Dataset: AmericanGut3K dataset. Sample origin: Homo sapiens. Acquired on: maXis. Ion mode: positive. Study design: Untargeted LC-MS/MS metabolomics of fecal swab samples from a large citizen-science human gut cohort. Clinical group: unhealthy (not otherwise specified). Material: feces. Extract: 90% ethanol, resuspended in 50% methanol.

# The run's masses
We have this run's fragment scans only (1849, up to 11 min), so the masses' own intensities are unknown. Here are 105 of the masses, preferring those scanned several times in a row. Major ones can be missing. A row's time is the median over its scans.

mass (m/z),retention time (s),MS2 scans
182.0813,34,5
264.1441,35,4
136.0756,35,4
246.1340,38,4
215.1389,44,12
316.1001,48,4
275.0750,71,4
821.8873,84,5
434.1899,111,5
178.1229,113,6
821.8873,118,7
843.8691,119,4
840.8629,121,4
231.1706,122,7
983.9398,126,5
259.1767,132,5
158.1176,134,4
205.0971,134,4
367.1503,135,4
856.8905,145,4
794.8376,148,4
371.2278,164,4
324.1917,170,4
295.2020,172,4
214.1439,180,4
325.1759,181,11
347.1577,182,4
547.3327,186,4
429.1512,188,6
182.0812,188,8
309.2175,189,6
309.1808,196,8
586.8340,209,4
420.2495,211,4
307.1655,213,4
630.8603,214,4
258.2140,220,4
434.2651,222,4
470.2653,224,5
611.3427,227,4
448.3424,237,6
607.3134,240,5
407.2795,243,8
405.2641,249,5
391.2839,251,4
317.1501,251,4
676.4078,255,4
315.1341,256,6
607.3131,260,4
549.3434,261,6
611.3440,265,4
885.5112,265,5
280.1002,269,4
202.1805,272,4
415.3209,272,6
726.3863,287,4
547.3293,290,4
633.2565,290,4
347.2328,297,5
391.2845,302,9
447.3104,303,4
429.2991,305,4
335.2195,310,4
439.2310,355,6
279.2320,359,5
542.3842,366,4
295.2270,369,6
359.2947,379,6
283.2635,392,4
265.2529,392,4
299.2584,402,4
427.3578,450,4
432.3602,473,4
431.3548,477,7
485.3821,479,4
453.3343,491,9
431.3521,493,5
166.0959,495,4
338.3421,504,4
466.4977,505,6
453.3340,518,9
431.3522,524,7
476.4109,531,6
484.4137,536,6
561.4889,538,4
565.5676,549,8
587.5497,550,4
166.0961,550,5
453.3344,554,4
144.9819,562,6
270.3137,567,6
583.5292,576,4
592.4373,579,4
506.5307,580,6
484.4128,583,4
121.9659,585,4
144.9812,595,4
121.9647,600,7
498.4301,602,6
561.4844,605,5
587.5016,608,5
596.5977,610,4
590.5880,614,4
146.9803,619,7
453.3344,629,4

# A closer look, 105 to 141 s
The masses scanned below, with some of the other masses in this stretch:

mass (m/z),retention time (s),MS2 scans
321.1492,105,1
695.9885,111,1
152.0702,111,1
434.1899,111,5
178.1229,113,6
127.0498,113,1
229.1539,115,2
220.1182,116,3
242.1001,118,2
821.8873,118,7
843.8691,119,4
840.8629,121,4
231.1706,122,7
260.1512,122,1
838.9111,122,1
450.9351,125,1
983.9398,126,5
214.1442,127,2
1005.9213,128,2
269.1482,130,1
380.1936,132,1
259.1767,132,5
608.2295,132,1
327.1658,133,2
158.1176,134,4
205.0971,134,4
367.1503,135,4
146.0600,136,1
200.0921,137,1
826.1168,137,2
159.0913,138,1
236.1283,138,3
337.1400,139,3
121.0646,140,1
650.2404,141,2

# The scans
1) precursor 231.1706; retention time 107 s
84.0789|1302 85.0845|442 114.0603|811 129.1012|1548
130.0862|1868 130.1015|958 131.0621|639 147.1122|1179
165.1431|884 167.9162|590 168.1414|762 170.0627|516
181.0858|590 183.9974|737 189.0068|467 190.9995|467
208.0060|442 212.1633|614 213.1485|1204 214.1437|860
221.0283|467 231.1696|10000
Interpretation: Likely formula C11H22N2O3 ([M+H]+, ion C11H23N2O3+).

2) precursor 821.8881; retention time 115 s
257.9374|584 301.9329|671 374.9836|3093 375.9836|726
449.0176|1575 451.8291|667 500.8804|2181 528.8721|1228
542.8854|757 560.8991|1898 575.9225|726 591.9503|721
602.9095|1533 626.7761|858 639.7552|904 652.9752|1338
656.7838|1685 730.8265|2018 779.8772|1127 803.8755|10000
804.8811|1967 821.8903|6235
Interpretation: C19H26I3N3O9, [M+H]+: Iohexol or an isomer (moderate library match). CC(=O)N(CC(O)CO)c1c(I)c(C(=O)NCC(O)CO)c(I)c(C(=O)NCC(O)CO)c1I. Belongs to Benzene and substituted derivatives.

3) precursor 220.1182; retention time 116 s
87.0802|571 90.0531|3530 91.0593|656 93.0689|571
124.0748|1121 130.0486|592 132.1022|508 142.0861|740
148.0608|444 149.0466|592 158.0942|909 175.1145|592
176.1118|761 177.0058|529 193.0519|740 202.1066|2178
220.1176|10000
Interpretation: Ion formula C9H18NO5+; adduct and structure open.

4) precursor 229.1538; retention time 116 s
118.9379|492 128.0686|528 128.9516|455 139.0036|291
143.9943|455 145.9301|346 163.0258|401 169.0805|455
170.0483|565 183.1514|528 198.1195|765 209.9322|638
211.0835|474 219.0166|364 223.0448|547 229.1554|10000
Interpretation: Best ion formula, uncertain: C11H21N2O3+. This scan alone may not settle the call.

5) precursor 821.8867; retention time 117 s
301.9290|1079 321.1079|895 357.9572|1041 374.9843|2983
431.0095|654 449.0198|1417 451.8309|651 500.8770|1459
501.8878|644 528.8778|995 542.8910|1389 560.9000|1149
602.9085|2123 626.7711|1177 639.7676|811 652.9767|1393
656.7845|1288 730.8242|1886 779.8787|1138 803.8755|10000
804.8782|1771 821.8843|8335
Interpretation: C19H26I3N3O9, [M+H]+: Iohexol or an isomer (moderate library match). CC(=O)N(CC(O)CO)c1c(I)c(C(=O)NCC(O)CO)c(I)c(C(=O)NCC(O)CO)c1I. Class: Benzenoids > Benzene and substituted derivatives.

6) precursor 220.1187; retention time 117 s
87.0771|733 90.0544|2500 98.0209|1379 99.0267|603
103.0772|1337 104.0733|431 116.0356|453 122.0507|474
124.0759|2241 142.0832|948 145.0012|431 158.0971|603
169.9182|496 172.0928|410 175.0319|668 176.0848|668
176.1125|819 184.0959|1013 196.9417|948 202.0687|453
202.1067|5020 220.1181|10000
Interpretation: [M+H]+ of C9H17NO5; a weak lead is pantothenic acid, CC(C)(CO)C(O)C(=O)NCCC(=O)O or something close to it. Confidence 0.60.
Annotated peaks:
- 90.0544: C3H8NO2+
- 124.0759: C7H10NO+
- 184.0959: C9H14NO3+ (loss of 2 H2O)
- 202.1067: C9H16NO4+ (loss of H2O)
- 220.1181: C9H18NO5+ precursor
Possible structures for C9H17NO5 [M+H]+ (probability):
- pantothenic acid, CC(C)(CO)C(O)C(=O)NCCC(=O)O: 0.39
- not listed: 0.61

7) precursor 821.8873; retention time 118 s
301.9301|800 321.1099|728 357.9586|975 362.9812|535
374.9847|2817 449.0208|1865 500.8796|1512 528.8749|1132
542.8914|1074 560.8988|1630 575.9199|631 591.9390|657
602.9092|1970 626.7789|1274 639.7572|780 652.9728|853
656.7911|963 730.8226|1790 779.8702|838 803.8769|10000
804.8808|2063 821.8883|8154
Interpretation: C19H26I3N3O9, [M+H]+: Iohexol or an isomer (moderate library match). CC(=O)N(CC(O)CO)c1c(I)c(C(=O)NCC(O)CO)c(I)c(C(=O)NCC(O)CO)c1I. Class: Benzene and substituted derivatives.

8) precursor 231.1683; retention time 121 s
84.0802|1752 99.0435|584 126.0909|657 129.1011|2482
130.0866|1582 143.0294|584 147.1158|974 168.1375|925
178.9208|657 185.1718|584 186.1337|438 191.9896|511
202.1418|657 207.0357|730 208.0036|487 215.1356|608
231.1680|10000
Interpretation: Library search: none. No confident formula. Low-mass fragments fit 84.0802 C5H10N+.

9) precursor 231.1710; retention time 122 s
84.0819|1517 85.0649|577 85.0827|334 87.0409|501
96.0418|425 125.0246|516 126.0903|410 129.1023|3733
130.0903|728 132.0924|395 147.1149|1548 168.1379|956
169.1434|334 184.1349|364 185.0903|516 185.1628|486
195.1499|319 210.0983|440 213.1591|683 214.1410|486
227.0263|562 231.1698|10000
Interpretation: Best ion formula, uncertain: C11H23N2O3+. This scan alone may not settle the call.

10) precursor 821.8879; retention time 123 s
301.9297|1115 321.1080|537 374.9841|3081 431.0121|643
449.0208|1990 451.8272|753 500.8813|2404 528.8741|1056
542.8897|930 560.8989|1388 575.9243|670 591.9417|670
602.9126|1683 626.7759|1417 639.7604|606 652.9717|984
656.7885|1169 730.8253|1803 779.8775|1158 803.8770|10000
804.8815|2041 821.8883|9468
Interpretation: C19H26I3N3O9, [M+H]+: Iohexol or an isomer (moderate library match). C(=O)(NCC(O)CO)c1c(I)c(C(=O)NCC(O)CO)c(I)c(N(CC(O)CO)C(C)=O)c1I. Class: Benzene and substituted derivatives.

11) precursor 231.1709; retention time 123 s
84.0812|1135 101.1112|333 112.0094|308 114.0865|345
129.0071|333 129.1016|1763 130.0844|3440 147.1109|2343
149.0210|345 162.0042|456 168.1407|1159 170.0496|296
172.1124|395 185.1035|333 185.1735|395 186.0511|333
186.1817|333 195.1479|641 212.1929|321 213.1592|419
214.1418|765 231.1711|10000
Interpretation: Best ion formula, uncertain: C11H23N2O3+. This scan alone may not settle the call.

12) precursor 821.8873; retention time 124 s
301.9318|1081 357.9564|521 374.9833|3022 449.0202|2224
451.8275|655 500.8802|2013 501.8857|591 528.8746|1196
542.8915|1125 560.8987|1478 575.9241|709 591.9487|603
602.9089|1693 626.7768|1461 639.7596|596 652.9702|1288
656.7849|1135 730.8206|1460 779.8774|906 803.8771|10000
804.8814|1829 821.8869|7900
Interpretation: Level 3: C19H26I3N3O9 | [M+H]+ | Iohexol or isomer | C(NC(=O)c1c(I)c(C(=O)NCC(O)CO)c(I)c(N(CC(O)CO)C(C)=O)c1I)C(O)CO. Class: Benzenoids > Benzene and substituted derivatives.

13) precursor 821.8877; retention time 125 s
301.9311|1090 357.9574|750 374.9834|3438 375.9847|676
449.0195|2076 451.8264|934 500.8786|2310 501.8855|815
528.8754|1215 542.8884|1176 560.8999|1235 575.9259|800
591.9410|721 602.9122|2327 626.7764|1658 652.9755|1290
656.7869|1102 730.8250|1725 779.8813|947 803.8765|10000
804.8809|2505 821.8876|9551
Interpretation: Tentative: Iohexol (C19H26I3N3O9, [M+H]+), CC(=O)N(CC(O)CO)c1c(I)c(C(=O)NCC(O)CO)c(I)c(C(=O)NCC(O)CO)c1I, or a close isomer. (Benzene and substituted derivatives)

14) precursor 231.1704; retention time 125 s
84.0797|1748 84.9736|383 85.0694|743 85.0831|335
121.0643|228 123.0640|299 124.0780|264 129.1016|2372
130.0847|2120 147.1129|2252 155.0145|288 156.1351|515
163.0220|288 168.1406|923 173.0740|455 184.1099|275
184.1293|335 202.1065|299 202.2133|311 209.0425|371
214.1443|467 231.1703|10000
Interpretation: Ion formula C11H23N2O3+; adduct and structure open. This scan alone may not settle the call.

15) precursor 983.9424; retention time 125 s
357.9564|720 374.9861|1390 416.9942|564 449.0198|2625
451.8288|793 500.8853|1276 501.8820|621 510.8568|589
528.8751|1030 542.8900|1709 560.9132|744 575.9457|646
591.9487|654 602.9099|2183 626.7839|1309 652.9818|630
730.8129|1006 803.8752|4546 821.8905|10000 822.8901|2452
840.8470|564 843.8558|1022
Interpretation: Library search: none. No confident formula. Mass differences fit C6H10O5 to 821.8905, C6H12O6 to 803.8752.

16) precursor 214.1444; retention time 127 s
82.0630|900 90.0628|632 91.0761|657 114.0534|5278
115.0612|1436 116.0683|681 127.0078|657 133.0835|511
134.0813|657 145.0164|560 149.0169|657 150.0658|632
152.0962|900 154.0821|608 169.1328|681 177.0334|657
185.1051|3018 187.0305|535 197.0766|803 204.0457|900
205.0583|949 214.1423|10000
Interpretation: Best ion formula, uncertain: C11H20NO3+. This scan alone may not settle the call.

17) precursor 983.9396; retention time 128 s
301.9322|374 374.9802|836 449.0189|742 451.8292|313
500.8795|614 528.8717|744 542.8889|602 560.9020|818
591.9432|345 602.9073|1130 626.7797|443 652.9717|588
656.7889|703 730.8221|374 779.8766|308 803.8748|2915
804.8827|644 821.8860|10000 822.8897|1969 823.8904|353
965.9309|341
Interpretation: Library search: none. No confident formula. Mass differences fit C6H10O5 to 821.8860, C6H12O6 to 803.8748.

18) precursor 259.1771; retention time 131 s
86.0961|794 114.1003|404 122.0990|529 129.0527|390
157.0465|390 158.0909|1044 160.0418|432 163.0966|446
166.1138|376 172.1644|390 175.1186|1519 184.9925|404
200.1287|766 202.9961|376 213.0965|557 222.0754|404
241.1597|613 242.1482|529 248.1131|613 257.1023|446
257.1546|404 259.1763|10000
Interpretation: Ion formula C11H23N4O3+; adduct and structure open. This scan alone may not settle the call.

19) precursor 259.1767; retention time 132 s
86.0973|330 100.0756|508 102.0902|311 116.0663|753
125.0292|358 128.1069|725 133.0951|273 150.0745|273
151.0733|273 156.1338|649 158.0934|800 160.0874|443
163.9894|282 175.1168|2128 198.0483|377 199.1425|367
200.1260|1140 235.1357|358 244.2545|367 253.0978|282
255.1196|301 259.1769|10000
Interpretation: Likely formula C11H22N4O3 ([M+H]+, ion C11H23N4O3+).

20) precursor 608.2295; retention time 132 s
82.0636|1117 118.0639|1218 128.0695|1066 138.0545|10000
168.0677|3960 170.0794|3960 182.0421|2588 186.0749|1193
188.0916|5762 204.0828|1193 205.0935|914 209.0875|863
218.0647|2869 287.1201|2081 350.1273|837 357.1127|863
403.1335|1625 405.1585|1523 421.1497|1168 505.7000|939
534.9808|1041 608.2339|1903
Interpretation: Best ion formula, uncertain: C24H38N3O15+. Confidence 0.58.
Annotated peaks:
- 118.0639: C8H8N+
- 128.0695: C6H10NO2+
- 138.0545: C7H8NO2+
- 168.0677: C11H8N2+•
- 186.0749: C8H12NO4+
- 188.0916: C8H14NO4+
- 218.0647: C8H12NO6+
- 350.1273: C10H24NO12+
- 357.1127: C11H21N2O11+
- 403.1335: C16H23N2O10+
- 405.1585: C14H29O13+
- 421.1497: C21H25O9+
- 608.2339: C24H38N3O15+ precursor

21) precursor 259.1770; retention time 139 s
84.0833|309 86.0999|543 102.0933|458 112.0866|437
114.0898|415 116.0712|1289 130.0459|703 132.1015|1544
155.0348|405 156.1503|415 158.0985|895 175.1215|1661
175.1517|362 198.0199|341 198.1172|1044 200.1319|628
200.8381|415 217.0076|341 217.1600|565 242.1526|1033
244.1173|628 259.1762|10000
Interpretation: Ion formula C11H23N4O3+; adduct and structure open. This scan alone may not settle the call.

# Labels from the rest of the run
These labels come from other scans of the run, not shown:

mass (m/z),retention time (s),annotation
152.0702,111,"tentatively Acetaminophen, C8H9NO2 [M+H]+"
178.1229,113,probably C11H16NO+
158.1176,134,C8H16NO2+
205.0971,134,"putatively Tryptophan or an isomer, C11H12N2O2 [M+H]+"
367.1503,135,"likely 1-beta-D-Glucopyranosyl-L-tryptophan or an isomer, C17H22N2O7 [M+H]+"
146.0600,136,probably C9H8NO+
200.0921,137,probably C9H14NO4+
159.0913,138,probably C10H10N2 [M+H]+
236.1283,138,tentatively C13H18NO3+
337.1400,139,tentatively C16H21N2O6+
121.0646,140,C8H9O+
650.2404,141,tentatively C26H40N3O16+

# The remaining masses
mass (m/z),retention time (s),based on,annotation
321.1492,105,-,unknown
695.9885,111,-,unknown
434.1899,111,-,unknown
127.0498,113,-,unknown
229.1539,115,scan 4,tentatively C11H21N2O3+
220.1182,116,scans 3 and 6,"tentatively pantothenic acid or an isomer, C9H17NO5 [M+H]+"
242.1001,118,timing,probably [M+Na]+ of the molecule that gives 220.1182 (tentatively pantothenic acid or an isomer)
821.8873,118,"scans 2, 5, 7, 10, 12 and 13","tentatively Iohexol or an isomer, C19H26I3N3O9 [M+H]+"
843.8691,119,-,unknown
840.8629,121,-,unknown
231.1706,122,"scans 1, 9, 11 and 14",probably C11H22N2O3 [M+H]+
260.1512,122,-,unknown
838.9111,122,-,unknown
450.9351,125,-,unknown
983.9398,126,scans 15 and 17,unknown
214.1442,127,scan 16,tentatively C11H20NO3+
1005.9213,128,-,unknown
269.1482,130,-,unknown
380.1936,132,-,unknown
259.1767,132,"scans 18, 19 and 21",probably C11H22N4O3 [M+H]+
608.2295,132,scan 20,tentatively C24H38N3O15+
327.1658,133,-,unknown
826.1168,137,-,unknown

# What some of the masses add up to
- At 116 s, 2 masses probably come from one molecule, tentatively pantothenic acid or an isomer (C9H17NO5): 220.1182 [M+H]+ and 242.1001 [M+Na]+.